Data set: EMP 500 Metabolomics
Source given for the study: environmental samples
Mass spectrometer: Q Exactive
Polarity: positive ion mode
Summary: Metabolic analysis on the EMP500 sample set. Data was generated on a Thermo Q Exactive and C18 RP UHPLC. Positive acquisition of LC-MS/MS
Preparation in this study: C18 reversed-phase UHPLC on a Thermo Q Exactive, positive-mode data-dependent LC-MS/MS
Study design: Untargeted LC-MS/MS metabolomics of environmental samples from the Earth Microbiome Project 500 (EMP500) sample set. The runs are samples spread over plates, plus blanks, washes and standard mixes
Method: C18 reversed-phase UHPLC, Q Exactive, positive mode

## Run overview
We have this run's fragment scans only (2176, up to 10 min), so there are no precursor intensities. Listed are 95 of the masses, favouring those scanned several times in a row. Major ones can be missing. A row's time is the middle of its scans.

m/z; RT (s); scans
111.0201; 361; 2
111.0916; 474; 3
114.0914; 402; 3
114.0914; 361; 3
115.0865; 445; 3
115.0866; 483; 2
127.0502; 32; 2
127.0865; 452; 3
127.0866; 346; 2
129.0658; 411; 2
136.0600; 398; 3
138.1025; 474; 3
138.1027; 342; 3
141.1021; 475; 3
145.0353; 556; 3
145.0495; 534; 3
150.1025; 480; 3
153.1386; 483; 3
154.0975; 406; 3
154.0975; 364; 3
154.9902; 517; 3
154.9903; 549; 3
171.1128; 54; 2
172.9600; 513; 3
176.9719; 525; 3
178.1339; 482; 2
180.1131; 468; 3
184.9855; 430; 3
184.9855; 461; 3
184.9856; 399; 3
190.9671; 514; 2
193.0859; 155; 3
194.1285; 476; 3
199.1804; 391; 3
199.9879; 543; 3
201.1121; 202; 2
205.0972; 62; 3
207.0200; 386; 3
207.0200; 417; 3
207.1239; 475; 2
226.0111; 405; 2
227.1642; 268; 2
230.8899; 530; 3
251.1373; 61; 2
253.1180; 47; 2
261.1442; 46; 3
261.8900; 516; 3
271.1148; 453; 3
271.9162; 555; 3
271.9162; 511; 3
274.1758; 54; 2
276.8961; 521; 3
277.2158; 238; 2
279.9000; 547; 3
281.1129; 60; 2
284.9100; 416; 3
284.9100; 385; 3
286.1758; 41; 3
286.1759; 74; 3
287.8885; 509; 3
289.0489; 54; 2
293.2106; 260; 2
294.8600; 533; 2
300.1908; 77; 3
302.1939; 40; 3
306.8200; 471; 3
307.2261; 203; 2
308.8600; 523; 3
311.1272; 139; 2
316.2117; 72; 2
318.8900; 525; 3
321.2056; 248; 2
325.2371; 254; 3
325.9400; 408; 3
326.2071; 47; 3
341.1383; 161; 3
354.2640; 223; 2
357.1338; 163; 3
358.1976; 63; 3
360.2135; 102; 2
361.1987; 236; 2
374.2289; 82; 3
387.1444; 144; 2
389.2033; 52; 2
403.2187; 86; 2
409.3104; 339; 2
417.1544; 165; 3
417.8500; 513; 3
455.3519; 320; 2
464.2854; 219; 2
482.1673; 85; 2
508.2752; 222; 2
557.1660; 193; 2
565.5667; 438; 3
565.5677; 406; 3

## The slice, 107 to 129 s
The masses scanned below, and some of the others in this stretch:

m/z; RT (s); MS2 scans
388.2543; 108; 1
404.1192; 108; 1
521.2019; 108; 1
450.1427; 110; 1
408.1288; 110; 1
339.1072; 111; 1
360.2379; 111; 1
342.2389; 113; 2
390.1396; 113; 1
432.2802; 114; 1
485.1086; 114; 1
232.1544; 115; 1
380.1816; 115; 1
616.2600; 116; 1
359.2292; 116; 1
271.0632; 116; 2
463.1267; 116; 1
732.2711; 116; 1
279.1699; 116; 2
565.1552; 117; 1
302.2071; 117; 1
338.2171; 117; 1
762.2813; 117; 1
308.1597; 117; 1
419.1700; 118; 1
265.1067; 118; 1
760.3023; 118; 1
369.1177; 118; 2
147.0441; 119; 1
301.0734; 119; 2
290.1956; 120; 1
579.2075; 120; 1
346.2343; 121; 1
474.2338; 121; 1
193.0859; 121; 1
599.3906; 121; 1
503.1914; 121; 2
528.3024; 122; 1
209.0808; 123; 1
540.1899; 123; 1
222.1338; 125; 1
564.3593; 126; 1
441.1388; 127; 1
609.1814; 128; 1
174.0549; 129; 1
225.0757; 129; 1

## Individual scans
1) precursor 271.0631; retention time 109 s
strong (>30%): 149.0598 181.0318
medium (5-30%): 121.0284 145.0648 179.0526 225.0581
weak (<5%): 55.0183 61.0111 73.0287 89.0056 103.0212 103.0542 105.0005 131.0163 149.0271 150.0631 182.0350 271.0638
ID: Precursor ion composition C12H15O5S+; no structure assigned.
Annotated peaks:
- m/z 271.0638 C12H15O5S+ precursor
- m/z 225.0581 C11H13O3S+ (CH2O2 lost)
- m/z 181.0318 C9H9O2S+ (C3H6O3 lost)
- m/z 179.0526 C10H11OS+ (C2H4O4 lost)
- m/z 149.0598 C9H9O2+ (C3H6O3S lost)
- m/z 149.0271 C5H9O3S+ (C7H6O2 lost)
- m/z 145.0648 C10H9O+ (C2H6O4S lost)
- m/z 121.0284 C7H5O2+ (C5H10O3S lost)
- m/z 89.0056 C3H5OS+ (C9H10O4 lost)

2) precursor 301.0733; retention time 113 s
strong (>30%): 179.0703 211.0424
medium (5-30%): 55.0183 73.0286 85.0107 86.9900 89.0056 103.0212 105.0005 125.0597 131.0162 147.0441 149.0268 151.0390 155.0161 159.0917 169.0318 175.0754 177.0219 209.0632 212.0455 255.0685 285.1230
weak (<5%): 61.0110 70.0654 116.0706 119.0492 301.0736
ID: Likely formula C13H16O6S ([M+H]+, ion C13H17O6S+).
Annotated peaks:
- m/z 301.0736 C13H17O6S+ precursor
- m/z 255.0685 C12H15O4S+ (CH2O2 lost)
- m/z 211.0424 C10H11O3S+ (C3H6O3 lost)
- m/z 209.0632 C11H13O2S+ (C2H4O4 lost)
- m/z 179.0703 C10H11O3+ (C3H6O3S lost)
- m/z 177.0219 C6H9O4S+ (C7H8O2 lost)
- m/z 175.0754 C11H11O2+ (C2H6O4S lost)
- m/z 169.0318 C8H9O2S+ (C5H8O4 lost)
- m/z 155.0161 C7H7O2S+ (C6H10O4 lost)
- m/z 151.0390 C8H7O3+ (C5H10O3S lost)
- m/z 149.0268 C5H9O3S+ (C8H8O3 lost)
- m/z 147.0441 C9H7O2+ (C4H10O4S lost)
- m/z 131.0162 C5H7O2S+ (C8H10O4 lost)
- m/z 125.0597 C7H9O2+ (C6H8O4S lost)
- m/z 105.0005 C3H5O2S+ (C10H12O4 lost)
- m/z 103.0212 C4H7OS+ (C9H10O5 lost)
- m/z 89.0056 C3H5OS+
- m/z 86.9900 C3H3OS+
- m/z 85.0107 C4H5S+
- m/z 73.0286 C3H5O2+
- m/z 61.0110 C2H5S+
- m/z 55.0183 C3H3O+
Structure candidates for C13H16O6S [M+H]+, most likely first:
- COc1cc(C(=O)CCSCC(O)C(=O)O)ccc1O (in silico) 0.22
- not listed 0.78

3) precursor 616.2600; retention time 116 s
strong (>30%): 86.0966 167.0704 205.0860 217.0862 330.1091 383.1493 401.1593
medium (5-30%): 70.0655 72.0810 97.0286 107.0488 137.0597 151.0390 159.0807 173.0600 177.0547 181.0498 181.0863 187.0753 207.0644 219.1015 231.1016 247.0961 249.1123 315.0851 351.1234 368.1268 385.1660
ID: The ion is C28H42NO14+.
Annotated peaks:
- m/z 330.1091 C18H18O6+•
- m/z 315.0851 C17H15O6+
- m/z 249.1123 C14H17O4+
- m/z 247.0961 C14H15O4+
- m/z 231.1016 C14H15O3+
- m/z 219.1015 C13H15O3+
- m/z 217.0862 C13H13O3+
- m/z 207.0644 C11H11O4+
- m/z 205.0860 C12H13O3+
- m/z 187.0753 C12H11O2+
- m/z 181.0863 C10H13O3+
- m/z 181.0498 C9H9O4+
- m/z 177.0547 C10H9O3+
- m/z 173.0600 C11H9O2+
- m/z 167.0704 C9H11O3+
- m/z 159.0807 C11H11O+
- m/z 151.0390 C8H7O3+
- m/z 137.0597 C8H9O2+
- m/z 107.0488 C7H7O+
- m/z 97.0286 C5H5O2+

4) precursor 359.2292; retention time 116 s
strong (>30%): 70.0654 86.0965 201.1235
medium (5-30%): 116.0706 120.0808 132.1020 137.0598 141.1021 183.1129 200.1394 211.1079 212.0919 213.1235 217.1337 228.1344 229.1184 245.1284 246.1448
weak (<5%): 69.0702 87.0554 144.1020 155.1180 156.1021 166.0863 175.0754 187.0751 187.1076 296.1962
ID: Tentatively Asn-Leu-Ile, CCC(C)C(NC(=O)C(CC(C)C)NC(=O)C(N)CC(N)=O)C(=O)O or a related isomer (C16H30N4O5, [M+H]+).
Annotated peaks:
- m/z 246.1448 C10H20N3O4+ (C6H11NO lost)
- m/z 245.1284 C14H17N2O2+
- m/z 229.1184 C10H17N2O4+ (C6H14N2O lost)
- m/z 228.1344 C10H18N3O3+ (C6H13NO2 lost)
- m/z 217.1337 C13H17N2O+
- m/z 213.1235 C10H17N2O3+ (C6H14N2O2 lost)
- m/z 212.0919 C10H14NO4+ (C6H17N3O lost)
- m/z 211.1079 C10H15N2O3+ (C6H16N2O2 lost)
- m/z 201.1235 C9H17N2O3+ (C7H14N2O2 lost)
- m/z 200.1394 C9H18N3O2+ (C7H13NO3 lost)
- m/z 183.1129 C9H15N2O2+ (C7H16N2O3 lost)
- m/z 166.0863 C9H12NO2+ (C7H19N3O3 lost)
- m/z 155.1180 C8H15N2O+
- m/z 141.1021 C7H13N2O+
- m/z 137.0598 C8H9O2+
- m/z 132.1020 C6H14NO2+
- m/z 120.0808 C8H10N+
- m/z 116.0706 C5H10NO2+
- m/z 86.0965 C5H12N+
- m/z 70.0654 C4H8N+
- m/z 69.0702 C5H9+

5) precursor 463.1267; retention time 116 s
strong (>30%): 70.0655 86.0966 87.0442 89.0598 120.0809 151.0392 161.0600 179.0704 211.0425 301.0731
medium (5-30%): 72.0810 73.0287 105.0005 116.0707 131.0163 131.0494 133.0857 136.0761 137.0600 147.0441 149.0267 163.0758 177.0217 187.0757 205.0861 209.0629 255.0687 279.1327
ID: Losses from the precursor: C6H10O5 to 301.0731. Low-mass fragments fit 136.0761 C8H10NO+, 120.0809 C8H10N+, 116.0707 C5H10NO2+, 89.0598 C4H9O2+, 87.0442 C4H7O2+, 86.0966 C5H12N+, 73.0287 C3H5O2+, 72.0810 C4H10N+, 70.0655 C4H8N+. Candidate ion formulas, none certain: C21H24N2O8P+ 0.18. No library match.

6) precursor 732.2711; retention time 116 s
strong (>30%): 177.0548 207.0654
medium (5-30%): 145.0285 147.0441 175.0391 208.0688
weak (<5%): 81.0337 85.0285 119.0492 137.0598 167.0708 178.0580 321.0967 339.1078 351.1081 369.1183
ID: Tentative composition C32H46NO18+.
Annotated peaks:
- m/z 369.1183 C17H21O9+
- m/z 351.1081 C17H19O8+
- m/z 321.0967 C16H17O7+
- m/z 207.0654 C11H11O4+
- m/z 177.0548 C10H9O3+
- m/z 175.0391 C10H7O3+
- m/z 147.0441 C9H7O2+
- m/z 145.0285 C9H5O2+
- m/z 137.0598 C8H9O2+

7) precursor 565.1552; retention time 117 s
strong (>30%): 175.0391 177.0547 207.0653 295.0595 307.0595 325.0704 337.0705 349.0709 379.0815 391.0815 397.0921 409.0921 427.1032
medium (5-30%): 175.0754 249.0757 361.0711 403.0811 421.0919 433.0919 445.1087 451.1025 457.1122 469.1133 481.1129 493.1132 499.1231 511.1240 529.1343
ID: The ion is C26H29O14+.
Annotated peaks:
- m/z 529.1343 C26H25O12+ (2 H2O lost)
- m/z 511.1240 C26H23O11+ (3 H2O lost)
- m/z 499.1231 C25H23O11+
- m/z 493.1132 C26H21O10+
- m/z 481.1129 C25H21O10+
- m/z 469.1133 C24H21O10+
- m/z 457.1122 C23H21O10+ (C3H8O4 lost)
- m/z 451.1025 C24H19O9+
- m/z 433.0919 C24H17O8+
- m/z 427.1032 C22H19O9+ (C4H10O5 lost)
- m/z 421.0919 C23H17O8+
- m/z 403.0811 C23H15O7+
- m/z 397.0921 C21H17O8+ (C5H12O6 lost)
- m/z 337.0705 C19H13O6+
- m/z 325.0704 C18H13O6+
- m/z 307.0595 C18H11O5+
- m/z 295.0595 C17H11O5+
- m/z 249.0757 C13H13O5+
- m/z 207.0653 C11H11O4+
- m/z 177.0547 C10H9O3+
- m/z 175.0754 C11H11O2+
- m/z 175.0391 C10H7O3+

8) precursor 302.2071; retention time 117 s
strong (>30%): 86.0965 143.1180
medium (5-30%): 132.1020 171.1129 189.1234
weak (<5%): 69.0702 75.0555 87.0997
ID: Likely formula C14H27N3O4 ([M+H]+, ion C14H28N3O4+).
Annotated peaks:
- m/z 189.1234 C8H17N2O3+ (C6H11NO lost)
- m/z 171.1129 C8H15N2O2+ (C6H13NO2 lost)
- m/z 143.1180 C7H15N2O+ (C7H13NO3 lost)
- m/z 132.1020 C6H14NO2+ (C8H14N2O2 lost)
- m/z 86.0965 C5H12N+
Structure candidates for C14H27N3O4 [M+H]+, most likely first:
- Gly-Ile-Ile, CCC(C)C(NC(=O)C(NC(=O)CN)C(C)CC)C(=O)O 0.17
- Gly-Leu-Ile, CCC(C)C(NC(=O)C(CC(C)C)NC(=O)CN)C(=O)O 0.05
- Gly-Ile-Leu, CCC(C)C(NC(=O)CN)C(=O)NC(CC(C)C)C(=O)O 0.04
- not listed 0.74

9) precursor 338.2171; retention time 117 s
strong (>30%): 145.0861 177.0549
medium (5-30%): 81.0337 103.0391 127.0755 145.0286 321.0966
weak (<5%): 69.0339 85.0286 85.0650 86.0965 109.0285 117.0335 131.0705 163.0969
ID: Tentative composition C15H32NO7+.
Annotated peaks:
- m/z 177.0549 C10H9O3+
- m/z 145.0861 C7H13O3+ (C8H19NO4 lost)
- m/z 145.0286 C9H5O2+
- m/z 127.0755 C7H11O2+
- m/z 109.0285 C6H5O2+
- m/z 103.0391 C4H7O3+
- m/z 85.0650 C5H9O+
- m/z 81.0337 C5H5O+

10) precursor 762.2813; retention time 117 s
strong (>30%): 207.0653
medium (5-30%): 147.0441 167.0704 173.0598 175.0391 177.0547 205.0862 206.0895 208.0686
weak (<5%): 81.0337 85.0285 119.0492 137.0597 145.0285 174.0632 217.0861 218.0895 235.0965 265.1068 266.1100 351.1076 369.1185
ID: Likely formula C33H44O19 ([M+NH4]+, ion C33H48NO19+).
Annotated peaks:
- m/z 369.1185 C17H21O9+
- m/z 351.1076 C17H19O8+
- m/z 207.0653 C11H11O4+
- m/z 205.0862 C12H13O3+
- m/z 177.0547 C10H9O3+
- m/z 175.0391 C10H7O3+
- m/z 173.0598 C11H9O2+
- m/z 167.0704 C9H11O3+
- m/z 147.0441 C9H7O2+
- m/z 137.0597 C8H9O2+

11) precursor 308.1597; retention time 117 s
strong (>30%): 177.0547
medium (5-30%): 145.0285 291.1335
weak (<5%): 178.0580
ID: The ion is C15H22N3O4+.
Annotated peaks:
- m/z 291.1335 C15H19N2O4+ (NH3 lost)
- m/z 177.0547 C10H9O3+ (C5H13N3O lost)
- m/z 145.0285 C9H5O2+ (C6H17N3O2 lost)

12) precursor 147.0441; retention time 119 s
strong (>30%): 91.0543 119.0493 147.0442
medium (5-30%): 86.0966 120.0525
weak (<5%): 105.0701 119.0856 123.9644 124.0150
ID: The ion is C9H7O2+. May be an in-source fragment.
Annotated peaks:
- m/z 147.0442 C9H7O2+ precursor
- m/z 119.0493 C8H7O+ (CO lost)
- m/z 91.0543 C7H7+ (C2O2 lost)

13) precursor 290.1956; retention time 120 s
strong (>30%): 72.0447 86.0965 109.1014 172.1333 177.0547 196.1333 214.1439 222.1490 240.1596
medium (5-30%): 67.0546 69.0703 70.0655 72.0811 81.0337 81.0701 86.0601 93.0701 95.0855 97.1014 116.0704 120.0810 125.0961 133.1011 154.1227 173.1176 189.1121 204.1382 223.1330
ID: Tentative composition C14H28NO5+.
Annotated peaks:
- m/z 240.1596 C13H22NO3+
- m/z 223.1330 C13H19O3+
- m/z 222.1490 C13H20NO2+
- m/z 214.1439 C11H20NO3+ (C3H8O2 lost)
- m/z 204.1382 C13H18NO+
- m/z 196.1333 C11H18NO2+
- m/z 189.1121 C9H17O4+ (C5H11NO lost)
- m/z 173.1176 C9H17O3+ (C5H11NO2 lost)
- m/z 172.1333 C9H18NO2+ (C5H10O3 lost)
- m/z 154.1227 C9H16NO+ (C5H12O4 lost)
- m/z 133.1011 C10H13+
- m/z 125.0961 C8H13O+ (C6H15NO4 lost)
- m/z 120.0810 C8H10N+
- m/z 116.0704 C5H10NO2+ (C9H18O3 lost)
- m/z 109.1014 C8H13+ (C6H15NO5 lost)
- m/z 97.1014 C7H13+ (C7H15NO5 lost)
- m/z 95.0855 C7H11+ (C7H17NO5 lost)
- m/z 93.0701 C7H9+
- m/z 86.0965 C5H12N+
- m/z 86.0601 C4H8NO+
- m/z 81.0701 C6H9+
- m/z 81.0337 C5H5O+
- m/z 72.0811 C4H10N+
- m/z 72.0447 C3H6NO+
- m/z 70.0655 C4H8N+
- m/z 69.0703 C5H9+
- m/z 67.0546 C5H7+

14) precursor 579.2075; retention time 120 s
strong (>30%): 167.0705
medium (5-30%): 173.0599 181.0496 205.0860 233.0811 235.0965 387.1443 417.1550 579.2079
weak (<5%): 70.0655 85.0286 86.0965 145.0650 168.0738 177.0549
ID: The ion is C28H35O13+.
Annotated peaks:
- m/z 579.2079 C28H35O13+ precursor
- m/z 417.1550 C22H25O8+ (C6H10O5 lost)
- m/z 387.1443 C21H23O7+ (C7H12O6 lost)
- m/z 235.0965 C13H15O4+
- m/z 233.0811 C13H13O4+
- m/z 205.0860 C12H13O3+
- m/z 181.0496 C9H9O4+
- m/z 173.0599 C11H9O2+
- m/z 167.0705 C9H11O3+
Structure candidates for C28H36O14 [M+H-H2O]+, most likely first:
- COc1cc(C2OCC3(OC4OC(CO)C(O)C(O)C4O)C(c4cc(OC)c(O)c(OC)c4)OCC23)cc(OC)c1O 0.15
- not listed 0.85

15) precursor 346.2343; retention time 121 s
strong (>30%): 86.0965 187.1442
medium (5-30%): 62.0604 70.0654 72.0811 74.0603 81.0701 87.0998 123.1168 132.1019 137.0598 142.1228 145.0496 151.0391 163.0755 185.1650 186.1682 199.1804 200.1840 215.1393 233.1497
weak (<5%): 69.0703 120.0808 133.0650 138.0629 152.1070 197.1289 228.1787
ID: Likely formula C16H31N3O5 ([M+H]+, ion C16H32N3O5+). This scan alone may not settle the call.
Annotated peaks:
- m/z 233.1497 C10H21N2O4+ (C6H11NO lost)
- m/z 215.1393 C10H19N2O3+ (C6H13NO2 lost)
- m/z 199.1804 C11H23N2O+ (C5H9NO4 lost)
- m/z 187.1442 C9H19N2O2+ (C7H13NO3 lost)
- m/z 185.1650 C10H21N2O+ (C6H11NO4 lost)
- m/z 163.0755 C10H11O2+
- m/z 151.0391 C8H7O3+
- m/z 145.0496 C6H9O4+
- m/z 142.1228 C8H16NO+
- m/z 137.0598 C8H9O2+
- m/z 132.1019 C6H14NO2+
- m/z 123.1168 C9H15+
- m/z 120.0808 C8H10N+
- m/z 86.0965 C5H12N+
- m/z 81.0701 C6H9+
- m/z 74.0603 C3H8NO+
- m/z 72.0811 C4H10N+
- m/z 70.0654 C4H8N+
- m/z 62.0604 C2H8NO+

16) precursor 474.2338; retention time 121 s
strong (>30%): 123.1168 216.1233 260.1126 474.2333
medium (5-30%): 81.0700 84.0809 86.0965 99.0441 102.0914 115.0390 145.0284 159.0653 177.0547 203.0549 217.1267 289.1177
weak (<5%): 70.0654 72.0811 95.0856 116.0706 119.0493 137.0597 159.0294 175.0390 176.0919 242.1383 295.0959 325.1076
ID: Tentative composition C22H36NO10+.
Annotated peaks:
- m/z 474.2333 C22H36NO10+ precursor
- m/z 260.1126 C11H18NO6+
- m/z 216.1233 C10H18NO4+
- m/z 203.0549 C8H11O6+
- m/z 177.0547 C10H9O3+
- m/z 176.0919 C7H14NO4+
- m/z 175.0390 C10H7O3+
- m/z 159.0653 C7H11O4+
- m/z 145.0284 C9H5O2+
- m/z 123.1168 C9H15+
- m/z 115.0390 C5H7O3+
- m/z 102.0914 C5H12NO+
- m/z 99.0441 C5H7O2+
- m/z 86.0965 C5H12N+
- m/z 84.0809 C5H10N+
- m/z 81.0700 C6H9+
- m/z 70.0654 C4H8N+

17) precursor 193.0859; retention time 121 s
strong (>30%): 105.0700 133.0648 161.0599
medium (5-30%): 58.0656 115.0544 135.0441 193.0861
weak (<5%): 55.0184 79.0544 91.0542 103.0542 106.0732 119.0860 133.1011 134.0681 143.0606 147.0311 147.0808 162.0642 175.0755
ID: The ion is C11H13O3+.
Annotated peaks:
- m/z 193.0861 C11H13O3+ precursor
- m/z 161.0599 C10H9O2+ (CH4O lost)
- m/z 135.0441 C8H7O2+ (C3H6O lost)
- m/z 133.0648 C9H9O+ (C2H4O2 lost)
- m/z 115.0544 C9H7+ (C2H6O3 lost)
- m/z 105.0700 C8H9+ (C3H4O3 lost)

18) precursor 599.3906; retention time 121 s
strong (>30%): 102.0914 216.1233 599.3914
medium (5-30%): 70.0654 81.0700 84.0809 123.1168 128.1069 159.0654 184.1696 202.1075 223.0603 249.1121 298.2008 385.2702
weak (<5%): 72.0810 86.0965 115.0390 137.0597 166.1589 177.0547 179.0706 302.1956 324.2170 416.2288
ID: Low-mass fragments fit 123.1168 C9H15+, 84.0809 C5H10N+, 81.0700 C6H9+, 70.0654 C4H8N+. Candidate ion formulas, none certain: C31H55N2O9+ 0.30. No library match.

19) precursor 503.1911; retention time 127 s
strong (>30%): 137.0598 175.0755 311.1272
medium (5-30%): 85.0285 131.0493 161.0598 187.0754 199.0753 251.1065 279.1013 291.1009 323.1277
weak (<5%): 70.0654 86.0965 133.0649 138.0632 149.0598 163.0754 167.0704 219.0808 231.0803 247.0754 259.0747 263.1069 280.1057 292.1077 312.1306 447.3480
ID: The ion is C26H31O10+.
Annotated peaks:
- m/z 323.1277 C20H19O4+ (C6H12O6 lost)
- m/z 311.1272 C19H19O4+ (C7H12O6 lost)
- m/z 291.1009 C19H15O3+
- m/z 279.1013 C18H15O3+
- m/z 251.1065 C17H15O2+
- m/z 247.0754 C17H11O2+
- m/z 219.0808 C16H11O+
- m/z 199.0753 C13H11O2+
- m/z 187.0754 C12H11O2+
- m/z 175.0755 C11H11O2+
- m/z 163.0754 C10H11O2+
- m/z 161.0598 C10H9O2+
- m/z 137.0598 C8H9O2+
- m/z 131.0493 C9H7O+
- m/z 85.0285 C4H5O2+

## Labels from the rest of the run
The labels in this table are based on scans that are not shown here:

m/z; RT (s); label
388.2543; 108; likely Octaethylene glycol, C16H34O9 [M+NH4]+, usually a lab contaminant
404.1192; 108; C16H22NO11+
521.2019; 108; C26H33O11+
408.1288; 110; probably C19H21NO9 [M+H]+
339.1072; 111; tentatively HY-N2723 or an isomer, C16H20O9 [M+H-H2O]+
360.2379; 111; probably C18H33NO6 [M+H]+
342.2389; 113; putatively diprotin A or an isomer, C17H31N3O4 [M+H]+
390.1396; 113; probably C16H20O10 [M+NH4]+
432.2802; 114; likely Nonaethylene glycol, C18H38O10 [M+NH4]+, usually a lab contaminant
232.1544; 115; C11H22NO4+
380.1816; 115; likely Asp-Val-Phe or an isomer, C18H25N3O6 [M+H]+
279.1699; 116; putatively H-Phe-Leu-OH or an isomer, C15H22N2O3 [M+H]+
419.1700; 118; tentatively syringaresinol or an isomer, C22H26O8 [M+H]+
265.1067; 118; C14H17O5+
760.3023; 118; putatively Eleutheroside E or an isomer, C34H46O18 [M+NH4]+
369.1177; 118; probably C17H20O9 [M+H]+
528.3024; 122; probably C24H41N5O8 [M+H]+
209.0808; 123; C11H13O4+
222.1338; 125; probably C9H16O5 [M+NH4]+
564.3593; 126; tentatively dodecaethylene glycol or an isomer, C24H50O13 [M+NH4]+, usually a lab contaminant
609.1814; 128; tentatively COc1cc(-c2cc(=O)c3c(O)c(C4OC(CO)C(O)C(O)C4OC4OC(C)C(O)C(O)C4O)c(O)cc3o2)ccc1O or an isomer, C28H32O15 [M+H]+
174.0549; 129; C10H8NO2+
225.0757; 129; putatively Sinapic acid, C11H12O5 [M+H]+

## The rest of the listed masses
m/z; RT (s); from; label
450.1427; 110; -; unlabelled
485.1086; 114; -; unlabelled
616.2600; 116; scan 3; C28H42NO14+
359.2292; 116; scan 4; tentatively Asn-Leu-Ile or an isomer, C16H30N4O5 [M+H]+
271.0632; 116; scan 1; C12H15O5S+
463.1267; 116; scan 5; unlabelled
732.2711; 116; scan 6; tentatively C32H46NO18+
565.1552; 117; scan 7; C26H29O14+
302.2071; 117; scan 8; probably C14H27N3O4 [M+H]+
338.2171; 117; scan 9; tentatively C15H32NO7+
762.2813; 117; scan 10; probably C33H44O19 [M+NH4]+
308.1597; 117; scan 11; C15H22N3O4+
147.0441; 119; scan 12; C9H7O2+
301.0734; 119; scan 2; probably C13H16O6S [M+H]+
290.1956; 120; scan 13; tentatively C14H28NO5+
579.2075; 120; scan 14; C28H35O13+
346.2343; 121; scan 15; probably C16H31N3O5 [M+H]+
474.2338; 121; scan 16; tentatively C22H36NO10+
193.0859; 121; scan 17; C11H13O3+
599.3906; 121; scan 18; unlabelled
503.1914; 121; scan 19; C26H31O10+
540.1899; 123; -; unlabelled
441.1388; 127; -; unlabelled